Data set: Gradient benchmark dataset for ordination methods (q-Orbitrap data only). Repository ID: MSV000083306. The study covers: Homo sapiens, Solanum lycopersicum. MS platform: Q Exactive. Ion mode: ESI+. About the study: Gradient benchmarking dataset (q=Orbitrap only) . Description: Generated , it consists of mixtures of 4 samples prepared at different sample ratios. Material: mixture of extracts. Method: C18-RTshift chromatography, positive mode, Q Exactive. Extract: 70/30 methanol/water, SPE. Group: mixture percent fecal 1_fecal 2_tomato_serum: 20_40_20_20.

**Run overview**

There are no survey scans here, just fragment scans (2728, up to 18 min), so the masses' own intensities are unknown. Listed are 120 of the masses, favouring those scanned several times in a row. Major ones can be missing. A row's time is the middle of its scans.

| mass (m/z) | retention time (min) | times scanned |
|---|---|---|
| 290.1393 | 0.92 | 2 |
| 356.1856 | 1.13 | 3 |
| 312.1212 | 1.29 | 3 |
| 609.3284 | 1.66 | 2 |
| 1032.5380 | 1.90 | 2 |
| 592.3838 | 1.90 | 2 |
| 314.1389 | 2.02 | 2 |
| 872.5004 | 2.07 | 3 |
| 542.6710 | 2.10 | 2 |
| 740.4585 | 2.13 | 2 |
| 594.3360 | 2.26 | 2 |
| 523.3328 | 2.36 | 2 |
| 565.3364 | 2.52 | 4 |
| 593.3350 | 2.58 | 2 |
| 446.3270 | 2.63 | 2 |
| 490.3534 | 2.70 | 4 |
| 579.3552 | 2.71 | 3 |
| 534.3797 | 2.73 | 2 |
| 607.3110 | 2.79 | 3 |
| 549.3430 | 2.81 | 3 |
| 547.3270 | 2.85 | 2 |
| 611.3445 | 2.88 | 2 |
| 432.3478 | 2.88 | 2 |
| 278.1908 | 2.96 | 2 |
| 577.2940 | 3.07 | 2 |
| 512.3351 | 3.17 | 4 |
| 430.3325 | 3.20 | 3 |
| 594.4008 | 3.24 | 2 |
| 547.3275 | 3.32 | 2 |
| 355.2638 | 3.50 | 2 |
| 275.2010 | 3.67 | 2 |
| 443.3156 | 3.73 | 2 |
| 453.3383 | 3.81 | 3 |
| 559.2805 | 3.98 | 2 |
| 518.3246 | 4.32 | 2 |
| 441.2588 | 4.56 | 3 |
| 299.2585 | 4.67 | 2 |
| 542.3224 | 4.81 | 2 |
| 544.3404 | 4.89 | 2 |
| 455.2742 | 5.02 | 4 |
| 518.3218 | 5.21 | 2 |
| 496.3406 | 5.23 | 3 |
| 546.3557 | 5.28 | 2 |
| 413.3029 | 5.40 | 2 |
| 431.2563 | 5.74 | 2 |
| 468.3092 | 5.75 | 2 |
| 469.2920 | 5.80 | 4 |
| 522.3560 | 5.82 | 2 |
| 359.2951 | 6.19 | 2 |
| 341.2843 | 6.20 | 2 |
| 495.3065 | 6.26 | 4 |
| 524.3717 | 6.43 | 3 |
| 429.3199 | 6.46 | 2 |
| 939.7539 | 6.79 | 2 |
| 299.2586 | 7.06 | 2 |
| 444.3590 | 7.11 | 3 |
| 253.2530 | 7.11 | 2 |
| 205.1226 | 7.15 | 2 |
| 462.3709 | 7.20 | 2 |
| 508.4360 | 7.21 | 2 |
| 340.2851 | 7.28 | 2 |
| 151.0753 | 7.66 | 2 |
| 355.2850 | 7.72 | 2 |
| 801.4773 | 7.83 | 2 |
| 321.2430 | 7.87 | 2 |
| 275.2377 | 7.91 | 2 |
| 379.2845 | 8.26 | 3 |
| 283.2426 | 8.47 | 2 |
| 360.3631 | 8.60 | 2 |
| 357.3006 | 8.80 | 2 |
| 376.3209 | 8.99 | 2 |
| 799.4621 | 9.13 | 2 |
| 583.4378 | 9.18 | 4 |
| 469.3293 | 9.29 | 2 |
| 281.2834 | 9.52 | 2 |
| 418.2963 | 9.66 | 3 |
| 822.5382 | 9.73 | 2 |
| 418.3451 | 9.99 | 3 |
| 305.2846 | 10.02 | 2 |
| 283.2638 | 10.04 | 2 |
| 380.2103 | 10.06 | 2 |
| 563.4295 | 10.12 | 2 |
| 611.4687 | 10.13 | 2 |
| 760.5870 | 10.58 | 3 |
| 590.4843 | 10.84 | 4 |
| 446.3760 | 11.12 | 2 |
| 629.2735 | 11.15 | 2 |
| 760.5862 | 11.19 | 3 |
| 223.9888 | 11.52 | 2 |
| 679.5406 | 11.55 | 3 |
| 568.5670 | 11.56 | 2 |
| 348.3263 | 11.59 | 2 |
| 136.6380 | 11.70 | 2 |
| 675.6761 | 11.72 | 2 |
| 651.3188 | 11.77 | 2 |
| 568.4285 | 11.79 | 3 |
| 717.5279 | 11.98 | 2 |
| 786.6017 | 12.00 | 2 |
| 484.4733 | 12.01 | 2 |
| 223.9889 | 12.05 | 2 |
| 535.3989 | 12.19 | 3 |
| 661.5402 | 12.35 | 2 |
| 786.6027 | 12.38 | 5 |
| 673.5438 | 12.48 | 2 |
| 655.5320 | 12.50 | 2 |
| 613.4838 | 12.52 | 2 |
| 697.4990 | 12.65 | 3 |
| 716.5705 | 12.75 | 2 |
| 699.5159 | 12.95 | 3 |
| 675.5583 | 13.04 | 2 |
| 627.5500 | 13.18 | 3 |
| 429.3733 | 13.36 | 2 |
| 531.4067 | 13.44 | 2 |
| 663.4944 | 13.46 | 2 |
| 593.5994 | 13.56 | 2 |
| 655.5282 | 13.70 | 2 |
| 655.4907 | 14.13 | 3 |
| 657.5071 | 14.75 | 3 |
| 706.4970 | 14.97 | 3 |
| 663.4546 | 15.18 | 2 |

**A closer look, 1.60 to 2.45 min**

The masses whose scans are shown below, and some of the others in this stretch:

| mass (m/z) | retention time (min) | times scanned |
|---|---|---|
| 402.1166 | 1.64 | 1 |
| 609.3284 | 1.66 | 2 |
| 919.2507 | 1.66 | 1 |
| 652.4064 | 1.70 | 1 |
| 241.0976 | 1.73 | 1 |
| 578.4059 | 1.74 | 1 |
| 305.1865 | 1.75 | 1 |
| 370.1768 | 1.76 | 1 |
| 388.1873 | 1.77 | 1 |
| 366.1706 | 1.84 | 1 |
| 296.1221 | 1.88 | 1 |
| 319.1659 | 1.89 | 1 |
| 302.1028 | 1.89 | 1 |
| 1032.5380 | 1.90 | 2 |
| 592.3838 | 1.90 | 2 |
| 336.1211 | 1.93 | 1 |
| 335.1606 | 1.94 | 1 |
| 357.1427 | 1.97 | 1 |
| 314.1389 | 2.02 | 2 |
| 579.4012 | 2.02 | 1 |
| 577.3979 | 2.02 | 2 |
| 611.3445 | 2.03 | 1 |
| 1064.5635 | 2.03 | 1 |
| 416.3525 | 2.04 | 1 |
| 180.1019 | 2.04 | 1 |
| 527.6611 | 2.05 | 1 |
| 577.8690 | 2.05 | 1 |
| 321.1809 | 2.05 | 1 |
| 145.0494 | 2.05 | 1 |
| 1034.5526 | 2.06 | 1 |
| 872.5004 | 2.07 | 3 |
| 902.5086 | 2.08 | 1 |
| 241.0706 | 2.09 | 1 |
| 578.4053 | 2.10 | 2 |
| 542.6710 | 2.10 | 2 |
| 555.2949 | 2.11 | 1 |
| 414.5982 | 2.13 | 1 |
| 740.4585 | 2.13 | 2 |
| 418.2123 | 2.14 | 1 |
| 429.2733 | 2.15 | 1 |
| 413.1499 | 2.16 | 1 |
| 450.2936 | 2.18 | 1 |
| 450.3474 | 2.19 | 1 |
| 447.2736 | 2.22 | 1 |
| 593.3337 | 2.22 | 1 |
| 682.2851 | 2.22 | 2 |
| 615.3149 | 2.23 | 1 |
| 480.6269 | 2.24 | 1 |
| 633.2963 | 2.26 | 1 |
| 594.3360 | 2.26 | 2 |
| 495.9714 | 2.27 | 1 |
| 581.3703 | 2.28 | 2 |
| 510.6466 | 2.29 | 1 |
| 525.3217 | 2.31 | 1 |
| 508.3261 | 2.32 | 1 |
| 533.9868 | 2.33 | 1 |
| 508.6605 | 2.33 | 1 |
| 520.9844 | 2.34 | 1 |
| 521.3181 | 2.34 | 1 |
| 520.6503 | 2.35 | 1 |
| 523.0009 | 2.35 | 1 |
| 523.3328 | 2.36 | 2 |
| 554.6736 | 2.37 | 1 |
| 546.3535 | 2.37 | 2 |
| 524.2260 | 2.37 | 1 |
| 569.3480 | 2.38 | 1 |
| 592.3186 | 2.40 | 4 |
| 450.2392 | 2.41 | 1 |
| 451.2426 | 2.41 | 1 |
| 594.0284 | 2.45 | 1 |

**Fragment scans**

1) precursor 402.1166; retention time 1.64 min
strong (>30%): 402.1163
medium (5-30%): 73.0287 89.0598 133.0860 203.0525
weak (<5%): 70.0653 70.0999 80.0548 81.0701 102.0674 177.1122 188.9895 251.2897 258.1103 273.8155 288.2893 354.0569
Ranked ion formulas (unconfirmed): C18H21NNaO8+, score 0.75. Top candidate: [M+Na]+ of C18H21NO8. Assuming C18H21NNaO8+: assigned ions: 258.1103 C13H17NNaO3+, 203.0525 C6H12NaO6+, 177.1122 C8H17O4+, 89.0598 C4H9O2+, 81.0701 C6H9+, 73.0287 C3H5O2+, 70.0653 C4H8N+. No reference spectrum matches.

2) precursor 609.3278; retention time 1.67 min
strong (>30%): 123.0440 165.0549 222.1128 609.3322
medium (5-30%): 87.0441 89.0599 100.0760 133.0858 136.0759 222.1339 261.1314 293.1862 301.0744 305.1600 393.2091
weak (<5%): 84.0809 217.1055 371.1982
Ion C33H45N4O7+, likely [M+H]+ of C33H44N4O7; structure open. (p = 0.70).
Peak assignments:
m/z 609.3322 precursor
m/z 371.1982 C21H27N2O4+
m/z 305.1600 C14H25O7+
m/z 293.1862 C16H25N2O3+
m/z 222.1339 C9H20NO5+
m/z 222.1128 C12H16NO3+
m/z 165.0549 C9H9O3+
m/z 136.0759 C8H10NO+
m/z 123.0440 C7H7O2+
m/z 100.0760 C5H10NO+
m/z 87.0441 C4H7O2+
m/z 84.0809 C5H10N+

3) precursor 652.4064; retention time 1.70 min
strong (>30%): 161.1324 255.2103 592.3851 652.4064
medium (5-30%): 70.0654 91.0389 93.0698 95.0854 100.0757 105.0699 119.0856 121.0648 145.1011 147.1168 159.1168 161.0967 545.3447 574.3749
Ion C35H58NO10+, likely [M+H]+ of C35H57NO10; structure open. (p = 0.89). Likely class: Steroids and steroid derivatives.
Chance of each structure for C35H57NO10 [M+H]+:
CC(=O)OC1CC(CO)CNC12OC1CC3C4CCC5CC(OC6OC(CO)C(O)C(O)C6O)CCC5(C)C4CCC3(C)C1C2C (in silico), p=0.11
other, p=0.89
Peak assignments:
m/z 652.4064 precursor
m/z 592.3851 C33H54NO8+ (C2H4O2 lost)
m/z 574.3749 C33H52NO7+ (C2H6O3 lost)
m/z 255.2103 C19H27+
m/z 161.1324 C12H17+
m/z 161.0967 C11H13O+
m/z 159.1168 C12H15+
m/z 147.1168 C11H15+
m/z 145.1011 C11H13+
m/z 121.0648 C8H9O+
m/z 119.0856 C9H11+
m/z 105.0699 C8H9+
m/z 100.0757 C5H10NO+
m/z 95.0854 C7H11+
m/z 93.0698 C7H9+
m/z 91.0389 C3H7O3+
m/z 70.0654 C4H8N+

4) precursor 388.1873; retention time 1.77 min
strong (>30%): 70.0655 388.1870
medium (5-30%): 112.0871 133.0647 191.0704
Best ion formula, uncertain: C20H26N3O5+. This ion alone may not settle the call. (p = 0.79).
Peak assignments:
m/z 388.1870 precursor
m/z 191.0704 C11H11O3+
m/z 133.0647 C9H9O+
m/z 112.0871 C5H10N3+
m/z 70.0655 C4H8N+

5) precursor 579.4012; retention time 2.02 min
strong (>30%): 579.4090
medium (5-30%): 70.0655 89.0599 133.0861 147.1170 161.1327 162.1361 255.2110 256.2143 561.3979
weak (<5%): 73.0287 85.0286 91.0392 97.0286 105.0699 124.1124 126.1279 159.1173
Low-mass fragments fit 161.1327 C12H17+, 159.1173 C12H15+, 147.1170 C11H15+, 126.1279 C8H16N+, 124.1124 C8H14N+, 105.0699 C8H9+, 97.0286 C5H5O2+, 91.0392 C3H7O3+, 89.0599 C4H9O2+, 85.0286 C4H5O2+, 73.0287 C3H5O2+, 70.0655 C4H8N+. Commonly read as 89.0599 (polyethylene glycol unit), 70.0655 (proline immonium), though other structures fit. No confident formula. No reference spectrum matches.

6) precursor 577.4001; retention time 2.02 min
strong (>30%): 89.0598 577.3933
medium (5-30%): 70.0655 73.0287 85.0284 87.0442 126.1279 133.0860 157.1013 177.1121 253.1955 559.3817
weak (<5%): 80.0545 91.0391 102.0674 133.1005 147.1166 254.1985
Low-mass fragments fit 157.1013 C12H13+, 147.1166 C11H15+, 126.1279 C8H16N+, 91.0391 C3H7O3+, 89.0598 C4H9O2+, 87.0442 C4H7O2+, 85.0284 C4H5O2+, 73.0287 C3H5O2+, 70.0655 C4H8N+. Commonly read as 89.0598 (polyethylene glycol unit), though other structures fit. No confident formula. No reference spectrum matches.

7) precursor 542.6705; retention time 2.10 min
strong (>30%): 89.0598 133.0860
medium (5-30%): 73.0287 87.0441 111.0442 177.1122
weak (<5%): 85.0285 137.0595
Low-mass fragments fit 111.0442 C6H7O2+, 89.0598 C4H9O2+, 87.0441 C4H7O2+, 73.0287 C3H5O2+. Commonly read as 89.0598 (polyethylene glycol unit), though other structures fit. No confident formula. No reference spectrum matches.

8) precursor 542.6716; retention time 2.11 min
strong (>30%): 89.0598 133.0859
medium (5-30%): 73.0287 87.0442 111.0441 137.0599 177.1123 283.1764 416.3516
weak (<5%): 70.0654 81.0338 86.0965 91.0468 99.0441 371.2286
Low-mass fragments fit 111.0441 C6H7O2+, 89.0598 C4H9O2+, 87.0442 C4H7O2+, 73.0287 C3H5O2+. Commonly read as 89.0598 (polyethylene glycol unit), though other structures fit. No confident formula. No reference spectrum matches.

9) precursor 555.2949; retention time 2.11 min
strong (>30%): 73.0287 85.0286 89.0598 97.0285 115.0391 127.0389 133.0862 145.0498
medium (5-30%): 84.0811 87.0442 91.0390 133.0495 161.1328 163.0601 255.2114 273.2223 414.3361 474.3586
Low-mass fragments fit 161.1328 C12H17+, 145.0498 C6H9O4+, 127.0389 C6H7O3+, 115.0391 C5H7O3+, 97.0285 C5H5O2+, 91.0390 C3H7O3+, 89.0598 C4H9O2+, 87.0442 C4H7O2+, 85.0286 C4H5O2+, 84.0811 C5H10N+, 73.0287 C3H5O2+. Commonly read as 89.0598 (polyethylene glycol unit), though other structures fit. Ranked ion formulas (unconfirmed): C25H48O11P+, score 0.39; C32H43O8+, score 0.21. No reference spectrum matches.

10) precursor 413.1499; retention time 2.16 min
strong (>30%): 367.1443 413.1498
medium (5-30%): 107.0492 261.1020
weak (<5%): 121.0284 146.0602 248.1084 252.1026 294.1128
Ion C25H21N2O4+, likely [M+H]+ of C25H20N2O4; structure open. (p = 0.80).
Peak assignments:
m/z 413.1498 precursor
m/z 367.1443 C24H19N2O2+ (CH2O2 lost)
m/z 294.1128 C18H16NO3+
m/z 261.1020 C17H13N2O+
m/z 252.1026 C16H14NO2+
m/z 146.0602 C9H8NO+
m/z 121.0284 C7H5O2+
m/z 107.0492 C7H7O+

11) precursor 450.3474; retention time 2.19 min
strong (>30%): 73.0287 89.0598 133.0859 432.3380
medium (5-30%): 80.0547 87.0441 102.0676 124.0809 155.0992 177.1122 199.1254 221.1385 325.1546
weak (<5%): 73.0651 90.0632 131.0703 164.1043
Low-mass fragments fit 89.0598 C4H9O2+, 87.0441 C4H7O2+, 73.0287 C3H5O2+. Commonly read as 89.0598 (polyethylene glycol unit), though other structures fit. No confident formula. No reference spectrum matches.

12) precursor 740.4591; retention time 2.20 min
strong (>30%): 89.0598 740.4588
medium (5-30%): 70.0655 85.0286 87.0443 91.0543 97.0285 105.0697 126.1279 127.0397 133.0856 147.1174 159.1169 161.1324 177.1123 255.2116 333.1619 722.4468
Ion C39H66NO12+, likely [M+H]+ of C39H65NO12; structure open. (p = 0.88). Likely class: Steroids and steroid derivatives.
Peak assignments:
m/z 740.4588 precursor
m/z 722.4468 C39H64NO11+ (H2O lost)
m/z 255.2116 C19H27+
m/z 177.1123 C8H17O4+
m/z 161.1324 C12H17+
m/z 159.1169 C12H15+
m/z 147.1174 C11H15+
m/z 127.0397 C6H7O3+
m/z 126.1279 C8H16N+
m/z 105.0697 C8H9+
m/z 97.0285 C5H5O2+
m/z 91.0543 C7H7+
m/z 89.0598 C4H9O2+
m/z 87.0443 C4H7O2+
m/z 85.0286 C4H5O2+
m/z 70.0655 C4H8N+

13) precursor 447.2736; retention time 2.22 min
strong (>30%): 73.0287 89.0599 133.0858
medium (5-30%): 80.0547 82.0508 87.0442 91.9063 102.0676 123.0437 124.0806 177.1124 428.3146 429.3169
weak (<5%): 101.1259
Low-mass fragments fit 89.0599 C4H9O2+, 87.0442 C4H7O2+, 73.0287 C3H5O2+. Commonly read as 89.0599 (polyethylene glycol unit), though other structures fit. Ranked ion formulas (unconfirmed): C26H39O6+, score 0.19. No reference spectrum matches.

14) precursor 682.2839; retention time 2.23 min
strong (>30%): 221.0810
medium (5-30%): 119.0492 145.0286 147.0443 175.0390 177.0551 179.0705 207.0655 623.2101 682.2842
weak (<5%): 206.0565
Ranked ion formulas (unconfirmed): C34H45NNaO12+, score 0.19. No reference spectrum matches.

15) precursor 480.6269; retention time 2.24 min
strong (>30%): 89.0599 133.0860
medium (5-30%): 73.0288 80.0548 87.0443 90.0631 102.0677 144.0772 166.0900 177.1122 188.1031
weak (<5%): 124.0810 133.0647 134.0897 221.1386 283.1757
Low-mass fragments fit 144.0772 C5H10N3O2+, 89.0599 C4H9O2+, 87.0443 C4H7O2+, 73.0288 C3H5O2+. Commonly read as 89.0599 (polyethylene glycol unit), though other structures fit. No confident formula. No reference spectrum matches.

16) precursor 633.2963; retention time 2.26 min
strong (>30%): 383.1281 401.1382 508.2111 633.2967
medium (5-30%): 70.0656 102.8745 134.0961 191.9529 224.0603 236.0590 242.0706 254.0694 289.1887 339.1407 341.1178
Low-mass fragments fit 134.0961 C9H12N+, 70.0656 C4H8N+. No confident formula. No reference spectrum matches.

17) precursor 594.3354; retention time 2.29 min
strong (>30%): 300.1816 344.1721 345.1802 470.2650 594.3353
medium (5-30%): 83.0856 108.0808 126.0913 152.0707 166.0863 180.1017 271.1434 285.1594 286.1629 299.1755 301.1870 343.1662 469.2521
Low-mass fragments fit 152.0707 C8H10NO2+, 126.0913 C7H12NO+, 108.0808 C7H10N+, 83.0856 C6H11+. No confident formula. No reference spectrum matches.

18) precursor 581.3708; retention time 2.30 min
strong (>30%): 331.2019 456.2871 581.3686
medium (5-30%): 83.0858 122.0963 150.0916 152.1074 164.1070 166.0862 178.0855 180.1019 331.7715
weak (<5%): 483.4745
Best ion formula, uncertain: C33H49N4O5+. (p = 0.51).
Peak assignments:
m/z 581.3686 precursor
m/z 456.2871 C26H38N3O4+
m/z 331.2019 C19H27N2O3+
m/z 180.1019 C10H14NO2+
m/z 166.0862 C9H12NO2+
m/z 164.1070 C10H14NO+
m/z 152.1074 C9H14NO+
m/z 150.0916 C9H12NO+
m/z 122.0963 C8H12N+
m/z 83.0858 C6H11+

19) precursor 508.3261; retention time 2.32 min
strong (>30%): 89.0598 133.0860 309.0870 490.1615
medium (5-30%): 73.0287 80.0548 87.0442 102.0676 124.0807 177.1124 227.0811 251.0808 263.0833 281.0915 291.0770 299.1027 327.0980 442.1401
Low-mass fragments fit 89.0598 C4H9O2+, 87.0442 C4H7O2+, 73.0287 C3H5O2+. Commonly read as 89.0598 (polyethylene glycol unit), though other structures fit. No confident formula. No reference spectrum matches.

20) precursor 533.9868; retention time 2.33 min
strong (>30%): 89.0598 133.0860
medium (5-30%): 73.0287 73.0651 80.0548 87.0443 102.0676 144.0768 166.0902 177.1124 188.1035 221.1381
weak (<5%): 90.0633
Low-mass fragments fit 144.0768 C5H10N3O2+, 89.0598 C4H9O2+, 87.0443 C4H7O2+, 73.0651 C4H9O+, 73.0287 C3H5O2+. Commonly read as 89.0598 (polyethylene glycol unit), though other structures fit. No confident formula. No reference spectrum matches.

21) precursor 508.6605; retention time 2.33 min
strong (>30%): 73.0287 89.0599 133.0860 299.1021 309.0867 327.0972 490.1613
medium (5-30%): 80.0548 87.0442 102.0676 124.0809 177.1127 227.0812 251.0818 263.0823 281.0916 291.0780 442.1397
Low-mass fragments fit 89.0599 C4H9O2+, 87.0442 C4H7O2+, 73.0287 C3H5O2+. Commonly read as 89.0599 (polyethylene glycol unit), though other structures fit. No confident formula. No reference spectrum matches.

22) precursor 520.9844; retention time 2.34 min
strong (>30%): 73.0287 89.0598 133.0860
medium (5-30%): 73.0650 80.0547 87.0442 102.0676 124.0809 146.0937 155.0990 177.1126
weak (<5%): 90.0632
Low-mass fragments fit 89.0598 C4H9O2+, 87.0442 C4H7O2+, 73.0650 C4H9O+, 73.0287 C3H5O2+. Commonly read as 89.0598 (polyethylene glycol unit), though other structures fit. No confident formula. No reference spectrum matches.

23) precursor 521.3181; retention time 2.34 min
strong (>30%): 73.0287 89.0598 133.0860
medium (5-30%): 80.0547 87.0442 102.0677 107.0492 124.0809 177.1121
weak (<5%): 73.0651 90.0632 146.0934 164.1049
Low-mass fragments fit 107.0492 C7H7O+, 89.0598 C4H9O2+, 87.0442 C4H7O2+, 73.0287 C3H5O2+. Commonly read as 89.0598 (polyethylene glycol unit), though other structures fit. No confident formula. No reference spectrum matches.

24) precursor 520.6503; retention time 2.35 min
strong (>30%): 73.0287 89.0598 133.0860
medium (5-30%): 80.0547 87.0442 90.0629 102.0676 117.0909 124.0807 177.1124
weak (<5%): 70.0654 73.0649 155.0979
Low-mass fragments fit 117.0909 C6H13O2+, 89.0598 C4H9O2+, 87.0442 C4H7O2+, 73.0287 C3H5O2+. Commonly read as 89.0598 (polyethylene glycol unit), though other structures fit. No confident formula. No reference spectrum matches.

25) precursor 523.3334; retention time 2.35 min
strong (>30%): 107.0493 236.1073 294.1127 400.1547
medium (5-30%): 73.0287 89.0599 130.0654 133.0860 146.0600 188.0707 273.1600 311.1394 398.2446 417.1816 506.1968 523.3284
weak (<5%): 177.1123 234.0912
Low-mass fragments fit 130.0654 C9H8N+, 107.0493 C7H7O+, 89.0599 C4H9O2+, 73.0287 C3H5O2+. Commonly read as 89.0599 (polyethylene glycol unit), though other structures fit. No confident formula. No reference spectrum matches.

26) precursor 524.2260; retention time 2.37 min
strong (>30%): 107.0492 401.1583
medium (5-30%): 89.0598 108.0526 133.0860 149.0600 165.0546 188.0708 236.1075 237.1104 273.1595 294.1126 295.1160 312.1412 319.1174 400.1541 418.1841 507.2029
Low-mass fragments fit 107.0492 C7H7O+, 89.0598 C4H9O2+. Commonly read as 89.0598 (polyethylene glycol unit), though other structures fit. Ranked ion formulas (unconfirmed): C25H38N3O5S2+, score 0.34. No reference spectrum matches.

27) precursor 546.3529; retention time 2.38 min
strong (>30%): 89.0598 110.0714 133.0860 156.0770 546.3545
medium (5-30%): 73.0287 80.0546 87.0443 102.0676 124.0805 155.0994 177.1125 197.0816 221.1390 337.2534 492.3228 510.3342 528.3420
Likely His-CA, CC(CCC(=O)NC(Cc1cnc[nH]1)C(=O)O)C1CCC2C3C(O)CC4CC(O)CCC4(C)C3CC(O)C12C or a close isomer (C30H47N3O6, [M+H]+). (p = 0.79). Likely class: Steroids and steroid derivatives.
Peak assignments:
m/z 546.3545 precursor
m/z 528.3420 C30H46N3O5+ (H2O lost)
m/z 510.3342 C30H44N3O4+ (2 H2O lost)
m/z 492.3228 C30H42N3O3+ (3 H2O lost)
m/z 337.2534 C24H33O+
m/z 197.0816 C10H13O4+
m/z 156.0770 C6H10N3O2+
m/z 110.0714 C5H8N3+
m/z 87.0443 C4H7O2+
m/z 73.0287 C3H5O2+

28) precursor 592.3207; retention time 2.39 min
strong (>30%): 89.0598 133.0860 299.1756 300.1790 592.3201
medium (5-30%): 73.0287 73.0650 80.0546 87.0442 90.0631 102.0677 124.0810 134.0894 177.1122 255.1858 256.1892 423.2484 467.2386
Low-mass fragments fit 89.0598 C4H9O2+, 87.0442 C4H7O2+, 73.0650 C4H9O+, 73.0287 C3H5O2+. Commonly read as 89.0598 (polyethylene glycol unit), though other structures fit. No confident formula. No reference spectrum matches.

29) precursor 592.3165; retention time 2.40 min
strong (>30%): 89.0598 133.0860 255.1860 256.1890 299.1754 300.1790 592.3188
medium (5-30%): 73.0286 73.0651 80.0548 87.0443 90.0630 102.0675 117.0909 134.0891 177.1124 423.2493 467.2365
Low-mass fragments fit 117.0909 C6H13O2+, 89.0598 C4H9O2+, 87.0443 C4H7O2+, 73.0651 C4H9O+, 73.0286 C3H5O2+. Commonly read as 89.0598 (polyethylene glycol unit), though other structures fit. No confident formula. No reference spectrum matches.

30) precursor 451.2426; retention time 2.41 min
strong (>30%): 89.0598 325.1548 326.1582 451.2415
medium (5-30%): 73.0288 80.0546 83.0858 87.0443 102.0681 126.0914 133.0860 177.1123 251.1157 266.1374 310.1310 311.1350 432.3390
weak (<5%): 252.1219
Low-mass fragments fit 126.0914 C7H12NO+, 89.0598 C4H9O2+, 87.0443 C4H7O2+, 83.0858 C6H11+, 73.0288 C3H5O2+. Commonly read as 89.0598 (polyethylene glycol unit), though other structures fit. No confident formula. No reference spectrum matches.

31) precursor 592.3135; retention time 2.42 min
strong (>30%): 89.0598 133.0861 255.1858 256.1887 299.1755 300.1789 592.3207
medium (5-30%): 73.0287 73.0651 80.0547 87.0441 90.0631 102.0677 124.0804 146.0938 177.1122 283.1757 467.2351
Low-mass fragments fit 89.0598 C4H9O2+, 87.0441 C4H7O2+, 73.0651 C4H9O+, 73.0287 C3H5O2+. Commonly read as 89.0598 (polyethylene glycol unit), though other structures fit. No confident formula. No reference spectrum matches.

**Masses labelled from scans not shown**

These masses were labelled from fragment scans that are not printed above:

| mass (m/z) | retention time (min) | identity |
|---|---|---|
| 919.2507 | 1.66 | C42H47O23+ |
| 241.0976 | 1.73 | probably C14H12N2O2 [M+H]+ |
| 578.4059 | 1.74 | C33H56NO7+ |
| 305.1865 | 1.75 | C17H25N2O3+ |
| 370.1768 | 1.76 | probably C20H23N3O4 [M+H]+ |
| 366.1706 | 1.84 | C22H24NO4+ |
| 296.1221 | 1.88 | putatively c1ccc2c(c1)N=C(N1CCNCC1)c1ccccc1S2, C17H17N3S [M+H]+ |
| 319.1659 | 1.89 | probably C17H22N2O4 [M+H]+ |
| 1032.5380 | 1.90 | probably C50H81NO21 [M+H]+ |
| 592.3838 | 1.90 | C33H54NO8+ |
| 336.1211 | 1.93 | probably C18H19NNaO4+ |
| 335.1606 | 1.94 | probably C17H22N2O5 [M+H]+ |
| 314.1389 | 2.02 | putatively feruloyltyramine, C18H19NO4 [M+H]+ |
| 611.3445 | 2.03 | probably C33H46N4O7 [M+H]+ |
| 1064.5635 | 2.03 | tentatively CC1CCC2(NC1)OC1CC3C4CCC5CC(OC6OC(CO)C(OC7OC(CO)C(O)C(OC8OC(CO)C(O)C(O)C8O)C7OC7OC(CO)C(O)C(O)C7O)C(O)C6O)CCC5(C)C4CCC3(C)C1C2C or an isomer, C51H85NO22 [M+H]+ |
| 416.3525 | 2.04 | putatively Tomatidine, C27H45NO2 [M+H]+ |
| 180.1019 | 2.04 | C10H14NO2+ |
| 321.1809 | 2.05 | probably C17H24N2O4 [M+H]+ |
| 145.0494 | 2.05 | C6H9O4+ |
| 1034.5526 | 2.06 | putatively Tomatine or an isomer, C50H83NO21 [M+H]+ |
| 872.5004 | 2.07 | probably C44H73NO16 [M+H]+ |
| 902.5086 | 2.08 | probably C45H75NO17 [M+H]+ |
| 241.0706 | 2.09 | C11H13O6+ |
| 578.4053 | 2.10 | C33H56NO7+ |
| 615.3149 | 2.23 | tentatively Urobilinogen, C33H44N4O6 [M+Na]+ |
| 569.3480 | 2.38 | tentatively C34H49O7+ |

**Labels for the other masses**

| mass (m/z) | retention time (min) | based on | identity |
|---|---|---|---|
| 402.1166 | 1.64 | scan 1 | unlabelled |
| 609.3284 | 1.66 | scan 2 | probably C33H44N4O7 [M+H]+ |
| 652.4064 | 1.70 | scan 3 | probably C35H57NO10 [M+H]+ |
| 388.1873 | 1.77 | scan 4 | tentatively C20H26N3O5+ |
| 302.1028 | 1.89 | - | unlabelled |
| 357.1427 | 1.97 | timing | probably [M+Na]+ of the molecule that gives 335.1606 (C17H22N2O5) |
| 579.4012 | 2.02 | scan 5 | unlabelled |
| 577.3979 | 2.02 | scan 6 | unlabelled |
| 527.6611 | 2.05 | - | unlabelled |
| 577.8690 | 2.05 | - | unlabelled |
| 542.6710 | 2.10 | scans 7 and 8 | unlabelled |
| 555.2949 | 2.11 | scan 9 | unlabelled |
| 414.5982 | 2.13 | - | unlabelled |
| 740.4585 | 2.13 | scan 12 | probably C39H65NO12 [M+H]+ |
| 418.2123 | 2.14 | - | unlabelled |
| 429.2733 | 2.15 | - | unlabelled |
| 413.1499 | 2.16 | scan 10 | probably C25H20N2O4 [M+H]+ |
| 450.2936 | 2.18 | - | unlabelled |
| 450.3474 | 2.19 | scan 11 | unlabelled |
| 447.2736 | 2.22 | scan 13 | unlabelled |
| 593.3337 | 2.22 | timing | probably [M+H]+ of the molecule that gives 615.3149 (tentatively Urobilinogen) |
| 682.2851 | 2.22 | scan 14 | unlabelled |
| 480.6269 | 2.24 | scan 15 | unlabelled |
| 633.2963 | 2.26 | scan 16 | unlabelled |
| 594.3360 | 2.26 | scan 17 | unlabelled |
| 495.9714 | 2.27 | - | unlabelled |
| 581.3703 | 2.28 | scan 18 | tentatively C33H49N4O5+ |
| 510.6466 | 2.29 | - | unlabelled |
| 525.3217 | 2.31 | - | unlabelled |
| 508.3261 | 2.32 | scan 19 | unlabelled |
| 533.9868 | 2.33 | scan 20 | unlabelled |
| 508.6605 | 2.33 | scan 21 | unlabelled |
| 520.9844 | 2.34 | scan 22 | unlabelled |
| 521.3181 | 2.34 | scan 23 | unlabelled |
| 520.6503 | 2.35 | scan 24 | unlabelled |
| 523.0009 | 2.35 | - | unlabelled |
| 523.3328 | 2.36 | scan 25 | unlabelled |
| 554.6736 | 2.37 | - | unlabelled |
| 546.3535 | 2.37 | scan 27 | likely His-CA or an isomer, C30H47N3O6 [M+H]+ |
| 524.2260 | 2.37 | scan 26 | unlabelled |
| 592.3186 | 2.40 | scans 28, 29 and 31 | unlabelled |
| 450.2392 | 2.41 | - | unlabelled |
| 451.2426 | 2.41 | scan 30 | unlabelled |
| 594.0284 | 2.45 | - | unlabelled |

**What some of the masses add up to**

- At 1.94 min, 2 masses probably come from one molecule, C17H22N2O5: 335.1606 [M+H]+ and 357.1427 [M+Na]+.
- At 2.23 min, 2 masses probably come from one molecule, tentatively Urobilinogen (C33H44N4O6): 615.3149 [M+Na]+ and 593.3337 [M+H]+.